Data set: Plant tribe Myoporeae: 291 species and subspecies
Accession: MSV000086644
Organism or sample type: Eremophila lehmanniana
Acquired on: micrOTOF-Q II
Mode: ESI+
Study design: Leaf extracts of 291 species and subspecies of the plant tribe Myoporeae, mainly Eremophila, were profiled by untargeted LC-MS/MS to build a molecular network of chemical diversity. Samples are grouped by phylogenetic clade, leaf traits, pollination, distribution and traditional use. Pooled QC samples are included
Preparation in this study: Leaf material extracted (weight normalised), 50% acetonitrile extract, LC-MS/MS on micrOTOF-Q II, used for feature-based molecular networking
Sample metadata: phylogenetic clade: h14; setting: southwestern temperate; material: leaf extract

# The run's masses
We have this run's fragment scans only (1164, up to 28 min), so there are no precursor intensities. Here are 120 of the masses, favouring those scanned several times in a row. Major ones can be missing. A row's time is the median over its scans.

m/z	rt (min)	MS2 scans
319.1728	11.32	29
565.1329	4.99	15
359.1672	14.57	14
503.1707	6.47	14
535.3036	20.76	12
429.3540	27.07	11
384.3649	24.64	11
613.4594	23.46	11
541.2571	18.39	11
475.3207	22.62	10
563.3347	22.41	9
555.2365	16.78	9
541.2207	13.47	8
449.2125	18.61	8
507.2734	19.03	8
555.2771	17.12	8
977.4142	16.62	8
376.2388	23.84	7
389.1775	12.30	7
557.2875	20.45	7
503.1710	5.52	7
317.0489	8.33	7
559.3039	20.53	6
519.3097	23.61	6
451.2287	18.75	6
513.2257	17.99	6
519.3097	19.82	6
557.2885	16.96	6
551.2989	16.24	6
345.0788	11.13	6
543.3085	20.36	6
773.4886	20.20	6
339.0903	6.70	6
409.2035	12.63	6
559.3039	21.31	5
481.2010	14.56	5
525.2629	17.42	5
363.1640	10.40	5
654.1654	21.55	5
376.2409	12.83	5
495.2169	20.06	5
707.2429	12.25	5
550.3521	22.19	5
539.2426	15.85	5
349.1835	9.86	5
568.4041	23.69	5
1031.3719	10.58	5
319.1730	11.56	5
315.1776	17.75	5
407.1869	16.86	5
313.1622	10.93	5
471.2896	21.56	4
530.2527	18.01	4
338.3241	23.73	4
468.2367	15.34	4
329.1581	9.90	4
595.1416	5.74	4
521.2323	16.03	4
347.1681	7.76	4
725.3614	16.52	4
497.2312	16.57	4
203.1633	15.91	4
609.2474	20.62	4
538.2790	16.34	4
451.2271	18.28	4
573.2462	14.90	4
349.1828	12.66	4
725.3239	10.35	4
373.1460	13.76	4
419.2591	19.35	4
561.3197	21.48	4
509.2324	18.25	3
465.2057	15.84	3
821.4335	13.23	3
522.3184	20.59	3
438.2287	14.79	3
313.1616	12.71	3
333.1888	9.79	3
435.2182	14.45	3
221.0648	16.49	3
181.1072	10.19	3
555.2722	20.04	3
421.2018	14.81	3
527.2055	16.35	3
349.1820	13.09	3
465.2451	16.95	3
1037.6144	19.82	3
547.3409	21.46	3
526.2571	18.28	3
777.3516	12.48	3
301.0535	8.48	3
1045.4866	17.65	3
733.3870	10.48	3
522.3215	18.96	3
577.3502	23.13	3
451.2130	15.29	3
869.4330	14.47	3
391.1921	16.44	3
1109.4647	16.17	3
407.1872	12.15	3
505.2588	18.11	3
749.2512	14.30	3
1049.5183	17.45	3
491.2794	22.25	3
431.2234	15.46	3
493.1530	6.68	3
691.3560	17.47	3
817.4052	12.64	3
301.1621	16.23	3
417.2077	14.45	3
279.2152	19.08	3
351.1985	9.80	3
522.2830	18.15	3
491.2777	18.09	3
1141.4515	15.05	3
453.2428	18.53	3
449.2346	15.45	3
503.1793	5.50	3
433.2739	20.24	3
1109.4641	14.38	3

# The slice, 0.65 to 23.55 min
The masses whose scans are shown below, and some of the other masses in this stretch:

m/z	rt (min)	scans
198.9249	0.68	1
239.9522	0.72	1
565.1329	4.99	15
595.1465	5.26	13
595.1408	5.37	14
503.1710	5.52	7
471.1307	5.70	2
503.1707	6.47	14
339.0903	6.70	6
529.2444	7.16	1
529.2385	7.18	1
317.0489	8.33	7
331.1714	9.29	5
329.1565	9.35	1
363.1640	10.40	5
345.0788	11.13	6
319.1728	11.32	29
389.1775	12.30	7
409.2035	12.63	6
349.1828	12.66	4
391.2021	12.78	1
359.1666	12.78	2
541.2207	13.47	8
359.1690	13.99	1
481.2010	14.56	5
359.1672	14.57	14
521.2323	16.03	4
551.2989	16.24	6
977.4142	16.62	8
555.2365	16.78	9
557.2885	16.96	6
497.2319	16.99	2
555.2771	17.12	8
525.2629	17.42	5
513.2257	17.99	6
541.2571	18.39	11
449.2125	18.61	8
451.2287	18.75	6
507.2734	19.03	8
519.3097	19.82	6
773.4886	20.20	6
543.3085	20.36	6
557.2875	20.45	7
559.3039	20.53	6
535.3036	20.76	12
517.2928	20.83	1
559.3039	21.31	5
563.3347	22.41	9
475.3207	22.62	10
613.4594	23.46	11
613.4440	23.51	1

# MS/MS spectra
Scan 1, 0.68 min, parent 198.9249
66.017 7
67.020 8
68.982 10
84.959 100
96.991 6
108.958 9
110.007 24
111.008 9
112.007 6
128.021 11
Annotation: Likely inorganic or metal-containing ion. This scan alone may not settle the call.

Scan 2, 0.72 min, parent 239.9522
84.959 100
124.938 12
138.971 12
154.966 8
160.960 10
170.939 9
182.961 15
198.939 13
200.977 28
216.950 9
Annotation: Likely inorganic or metal-containing ion.

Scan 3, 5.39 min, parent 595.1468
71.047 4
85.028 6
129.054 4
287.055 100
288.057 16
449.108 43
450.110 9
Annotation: Likely formula C30H26O13 ([M+H]+, ion C30H27O13+).
Structure candidates for C30H26O13 [M+H]+, most likely first:
0.10 Tiliroside, O=C(C=Cc1ccc(O)cc1)OCC1OC(Oc2c(-c3ccc(O)cc3)oc3cc(O)cc(O)c3c2=O)C(O)C(O)C1O
0.05 buddlenoid A, O=C(C=Cc1ccc(O)cc1)OCC1OC(Oc2cc(O)c3c(=O)c(O)c(-c4ccc(O)cc4)oc3c2)C(O)C(O)C1O
0.04 O=C(C=Cc1ccc(O)cc1)OCC1OC(Oc2cc3c(O)cc(=O)cc-3oc2-c2ccc(O)c(O)c2)C(O)C(O)C1O
0.03 7-O-(4-Hydroxycinnamoyl) astragalin, O=C(C=Cc1ccc(O)cc1)Oc1cc(O)c2c(=O)c(OC3OC(CO)C(O)C(O)C3O)c(-c3ccc(O)cc3)oc2c1
0.78 something else
Assigned peaks:
449.108 C21H21O11+
287.055 C15H11O6+
85.028 C4H5O2+
71.047 C4H7O+

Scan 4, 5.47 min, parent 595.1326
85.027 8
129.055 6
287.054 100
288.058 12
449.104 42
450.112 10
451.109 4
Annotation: Tentative composition C26H27O16+. This scan alone may not settle the call.
Assigned peaks:
449.104 C21H21O11+
287.054 C15H11O6+
129.055 C6H9O3+
85.027 C4H5O2+

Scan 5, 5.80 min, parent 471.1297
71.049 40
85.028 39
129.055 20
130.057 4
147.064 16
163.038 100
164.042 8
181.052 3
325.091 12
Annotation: Likely metal adduct ion.

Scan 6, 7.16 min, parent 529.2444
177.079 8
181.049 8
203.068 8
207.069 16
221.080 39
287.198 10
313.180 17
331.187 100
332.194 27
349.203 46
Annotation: Tentative composition C29H37O9+.
Assigned peaks:
349.203 C20H29O5+
331.187 C20H27O4+
313.180 C20H25O3+
287.198 C19H27O2+
221.080 C12H13O4+
203.068 C12H11O3+
181.049 C9H9O4+

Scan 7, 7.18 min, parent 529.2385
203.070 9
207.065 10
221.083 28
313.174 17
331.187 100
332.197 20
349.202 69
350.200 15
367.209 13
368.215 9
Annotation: Tentative composition C29H37O9+.
Assigned peaks:
349.202 C20H29O5+
331.187 C20H27O4+
221.083 C12H13O4+
207.065 C11H11O4+
203.070 C12H11O3+

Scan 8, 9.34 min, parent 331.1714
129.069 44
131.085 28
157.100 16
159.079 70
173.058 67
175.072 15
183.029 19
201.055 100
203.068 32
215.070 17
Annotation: Probably not a sample metabolite as such: calcium adduct ion, CaC14H29NO5+.

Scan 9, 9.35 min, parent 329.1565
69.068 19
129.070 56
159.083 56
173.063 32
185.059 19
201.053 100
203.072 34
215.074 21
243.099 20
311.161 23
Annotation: Tentative composition C14H26NaO7+. This spectrum alone may not be enough to confirm it. Some main peaks are unassigned, so the spectrum may be mixed.

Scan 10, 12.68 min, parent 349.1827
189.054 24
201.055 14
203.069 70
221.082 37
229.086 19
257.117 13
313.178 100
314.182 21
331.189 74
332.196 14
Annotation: Tentative composition C12H25N6O6+. This spectrum alone may not be enough to confirm it.
Structure candidates for C12H24N6O6 [M+H]+, most likely first:
0.18 COCN(CO)c1nc(N(CO)COC)nc(N(CO)COC)n1
0.14 COCN(CO)c1nc(N(CO)CO)nc(N(COC)COC)n1
0.68 something else

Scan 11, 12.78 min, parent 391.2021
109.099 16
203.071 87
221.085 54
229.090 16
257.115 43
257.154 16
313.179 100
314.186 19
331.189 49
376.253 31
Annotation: Likely metal adduct ion.

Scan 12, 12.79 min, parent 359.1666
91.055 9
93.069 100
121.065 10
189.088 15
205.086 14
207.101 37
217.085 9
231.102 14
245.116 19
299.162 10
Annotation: Probably not a sample metabolite as such: calcium adduct ion, CaC17H32O3Cl+.

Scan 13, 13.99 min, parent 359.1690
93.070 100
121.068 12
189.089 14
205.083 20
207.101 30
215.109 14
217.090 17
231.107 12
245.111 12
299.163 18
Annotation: Probably not a sample metabolite as such: calcium adduct ion, CaC17H32O3Cl+.

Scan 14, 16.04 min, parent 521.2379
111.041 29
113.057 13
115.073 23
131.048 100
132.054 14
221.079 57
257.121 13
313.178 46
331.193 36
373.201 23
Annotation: Tentative composition C27H37O10+.
Assigned peaks:
373.201 C22H29O5+
331.193 C20H27O4+
313.178 C20H25O3+
257.121 C9H21O8+
221.079 C12H13O4+
131.048 C9H7O+
115.073 C6H11O2+

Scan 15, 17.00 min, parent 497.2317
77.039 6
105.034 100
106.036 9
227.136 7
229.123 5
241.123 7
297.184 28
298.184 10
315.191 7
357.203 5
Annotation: [M+H]+ of C29H33FO6; best candidate, uncertain: Betamethasone benzoate, CC1CC2C3CCC4=CC(=O)C=CC4(C)C3(F)C(O)CC2(C)C1(OC(=O)c1ccccc1)C(=O)CO. Likely class: Steroids and steroid derivatives.
Structure candidates for C29H33FO6 [M+H]+, most likely first:
0.56 Betamethasone benzoate, CC1CC2C3CCC4=CC(=O)C=CC4(C)C3(F)C(O)CC2(C)C1(OC(=O)c1ccccc1)C(=O)CO
0.44 something else

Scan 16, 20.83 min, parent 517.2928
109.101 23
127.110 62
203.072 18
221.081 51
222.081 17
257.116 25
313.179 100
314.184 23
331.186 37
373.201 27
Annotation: Tentative composition C28H41N2O7+.
Structure candidates for C28H37NO7 [M+NH4]+, most likely first:
0.46 ingenol disoxate, CCc1noc(CC)c1C(=O)OC1C(C)=CC23C(=O)C(C=C(CO)C(O)C12O)C1C(CC3C)C1(C)C
0.54 something else
Assigned peaks:
257.116 C16H17O3+
221.081 C12H13O4+
203.072 C12H11O3+
127.110 C8H15O+
109.101 C8H13+

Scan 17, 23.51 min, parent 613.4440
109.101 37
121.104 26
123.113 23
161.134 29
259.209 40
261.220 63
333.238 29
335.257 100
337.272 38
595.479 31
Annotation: Tentative composition C38H61O6+.
Assigned peaks:
337.272 C21H37O3+
335.257 C21H35O3+
261.220 C18H29O+
161.134 C12H17+
109.101 C8H13+

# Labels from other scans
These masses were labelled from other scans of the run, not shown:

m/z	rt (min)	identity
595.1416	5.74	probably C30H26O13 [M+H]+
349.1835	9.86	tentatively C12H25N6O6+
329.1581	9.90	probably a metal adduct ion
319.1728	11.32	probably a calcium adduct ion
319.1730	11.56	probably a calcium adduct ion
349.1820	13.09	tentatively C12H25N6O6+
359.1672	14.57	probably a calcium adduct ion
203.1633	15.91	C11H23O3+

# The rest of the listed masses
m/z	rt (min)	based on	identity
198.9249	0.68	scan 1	probably an inorganic or metal-containing ion
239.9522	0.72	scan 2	probably an inorganic or metal-containing ion
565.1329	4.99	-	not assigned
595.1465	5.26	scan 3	probably C30H26O13 [M+H]+
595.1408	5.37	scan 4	tentatively C26H27O16+
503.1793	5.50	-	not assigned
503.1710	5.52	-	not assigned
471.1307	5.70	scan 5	probably a metal adduct ion
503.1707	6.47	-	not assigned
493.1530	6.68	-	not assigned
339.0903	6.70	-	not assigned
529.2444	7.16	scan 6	tentatively C29H37O9+
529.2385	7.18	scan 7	tentatively C29H37O9+
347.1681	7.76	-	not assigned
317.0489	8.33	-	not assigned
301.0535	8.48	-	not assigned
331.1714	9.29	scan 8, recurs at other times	probably a calcium adduct ion (perhaps background, or a peak's tail)
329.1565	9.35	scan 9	tentatively C14H26NaO7+ (the spectrum may be mixed)
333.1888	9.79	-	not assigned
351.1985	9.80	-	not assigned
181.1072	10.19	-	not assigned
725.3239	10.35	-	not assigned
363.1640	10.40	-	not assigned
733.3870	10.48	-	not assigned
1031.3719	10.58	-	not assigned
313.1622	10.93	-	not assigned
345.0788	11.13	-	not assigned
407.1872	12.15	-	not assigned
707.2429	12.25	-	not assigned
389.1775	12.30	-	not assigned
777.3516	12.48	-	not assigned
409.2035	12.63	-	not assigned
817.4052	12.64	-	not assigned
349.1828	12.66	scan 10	tentatively C12H25N6O6+
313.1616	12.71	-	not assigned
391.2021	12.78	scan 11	probably a metal adduct ion
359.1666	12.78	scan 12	probably a calcium adduct ion
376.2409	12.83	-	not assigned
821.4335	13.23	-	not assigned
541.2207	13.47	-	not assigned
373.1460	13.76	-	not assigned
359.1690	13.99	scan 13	probably a calcium adduct ion
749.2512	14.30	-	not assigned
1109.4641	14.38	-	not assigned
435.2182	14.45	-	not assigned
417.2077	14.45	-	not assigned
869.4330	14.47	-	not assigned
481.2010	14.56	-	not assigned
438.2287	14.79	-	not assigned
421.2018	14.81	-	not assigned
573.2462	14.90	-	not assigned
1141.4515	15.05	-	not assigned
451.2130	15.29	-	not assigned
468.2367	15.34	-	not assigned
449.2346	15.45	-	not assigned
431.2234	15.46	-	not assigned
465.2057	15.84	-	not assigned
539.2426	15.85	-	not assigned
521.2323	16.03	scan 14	tentatively C27H37O10+
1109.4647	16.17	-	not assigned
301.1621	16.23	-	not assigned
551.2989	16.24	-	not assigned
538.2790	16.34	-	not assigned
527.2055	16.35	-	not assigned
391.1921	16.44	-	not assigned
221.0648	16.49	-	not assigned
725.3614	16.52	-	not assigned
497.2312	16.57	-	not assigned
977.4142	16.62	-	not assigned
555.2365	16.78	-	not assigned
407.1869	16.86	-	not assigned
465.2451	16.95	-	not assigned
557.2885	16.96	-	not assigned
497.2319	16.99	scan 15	tentatively Betamethasone benzoate, C29H33FO6 [M+H]+
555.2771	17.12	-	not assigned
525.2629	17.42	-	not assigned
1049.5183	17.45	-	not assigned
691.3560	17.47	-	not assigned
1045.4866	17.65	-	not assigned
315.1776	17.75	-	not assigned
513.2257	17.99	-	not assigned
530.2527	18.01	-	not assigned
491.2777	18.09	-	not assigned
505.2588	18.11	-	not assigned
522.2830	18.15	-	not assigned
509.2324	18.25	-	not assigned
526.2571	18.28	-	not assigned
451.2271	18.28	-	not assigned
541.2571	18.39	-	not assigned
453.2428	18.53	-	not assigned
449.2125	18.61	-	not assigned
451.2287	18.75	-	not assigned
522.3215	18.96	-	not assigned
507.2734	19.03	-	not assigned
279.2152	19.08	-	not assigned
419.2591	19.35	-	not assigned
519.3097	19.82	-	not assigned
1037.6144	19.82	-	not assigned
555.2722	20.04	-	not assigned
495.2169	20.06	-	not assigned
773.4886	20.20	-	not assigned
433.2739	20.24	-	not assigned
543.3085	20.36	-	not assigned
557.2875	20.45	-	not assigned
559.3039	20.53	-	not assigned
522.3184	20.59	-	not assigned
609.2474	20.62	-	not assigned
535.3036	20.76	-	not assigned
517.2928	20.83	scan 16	tentatively C28H41N2O7+
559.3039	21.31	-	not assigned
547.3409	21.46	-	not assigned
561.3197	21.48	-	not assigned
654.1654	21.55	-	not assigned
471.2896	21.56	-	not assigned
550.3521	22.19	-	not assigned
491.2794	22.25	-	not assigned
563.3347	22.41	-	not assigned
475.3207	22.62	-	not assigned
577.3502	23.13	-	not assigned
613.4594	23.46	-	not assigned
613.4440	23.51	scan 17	tentatively C38H61O6+
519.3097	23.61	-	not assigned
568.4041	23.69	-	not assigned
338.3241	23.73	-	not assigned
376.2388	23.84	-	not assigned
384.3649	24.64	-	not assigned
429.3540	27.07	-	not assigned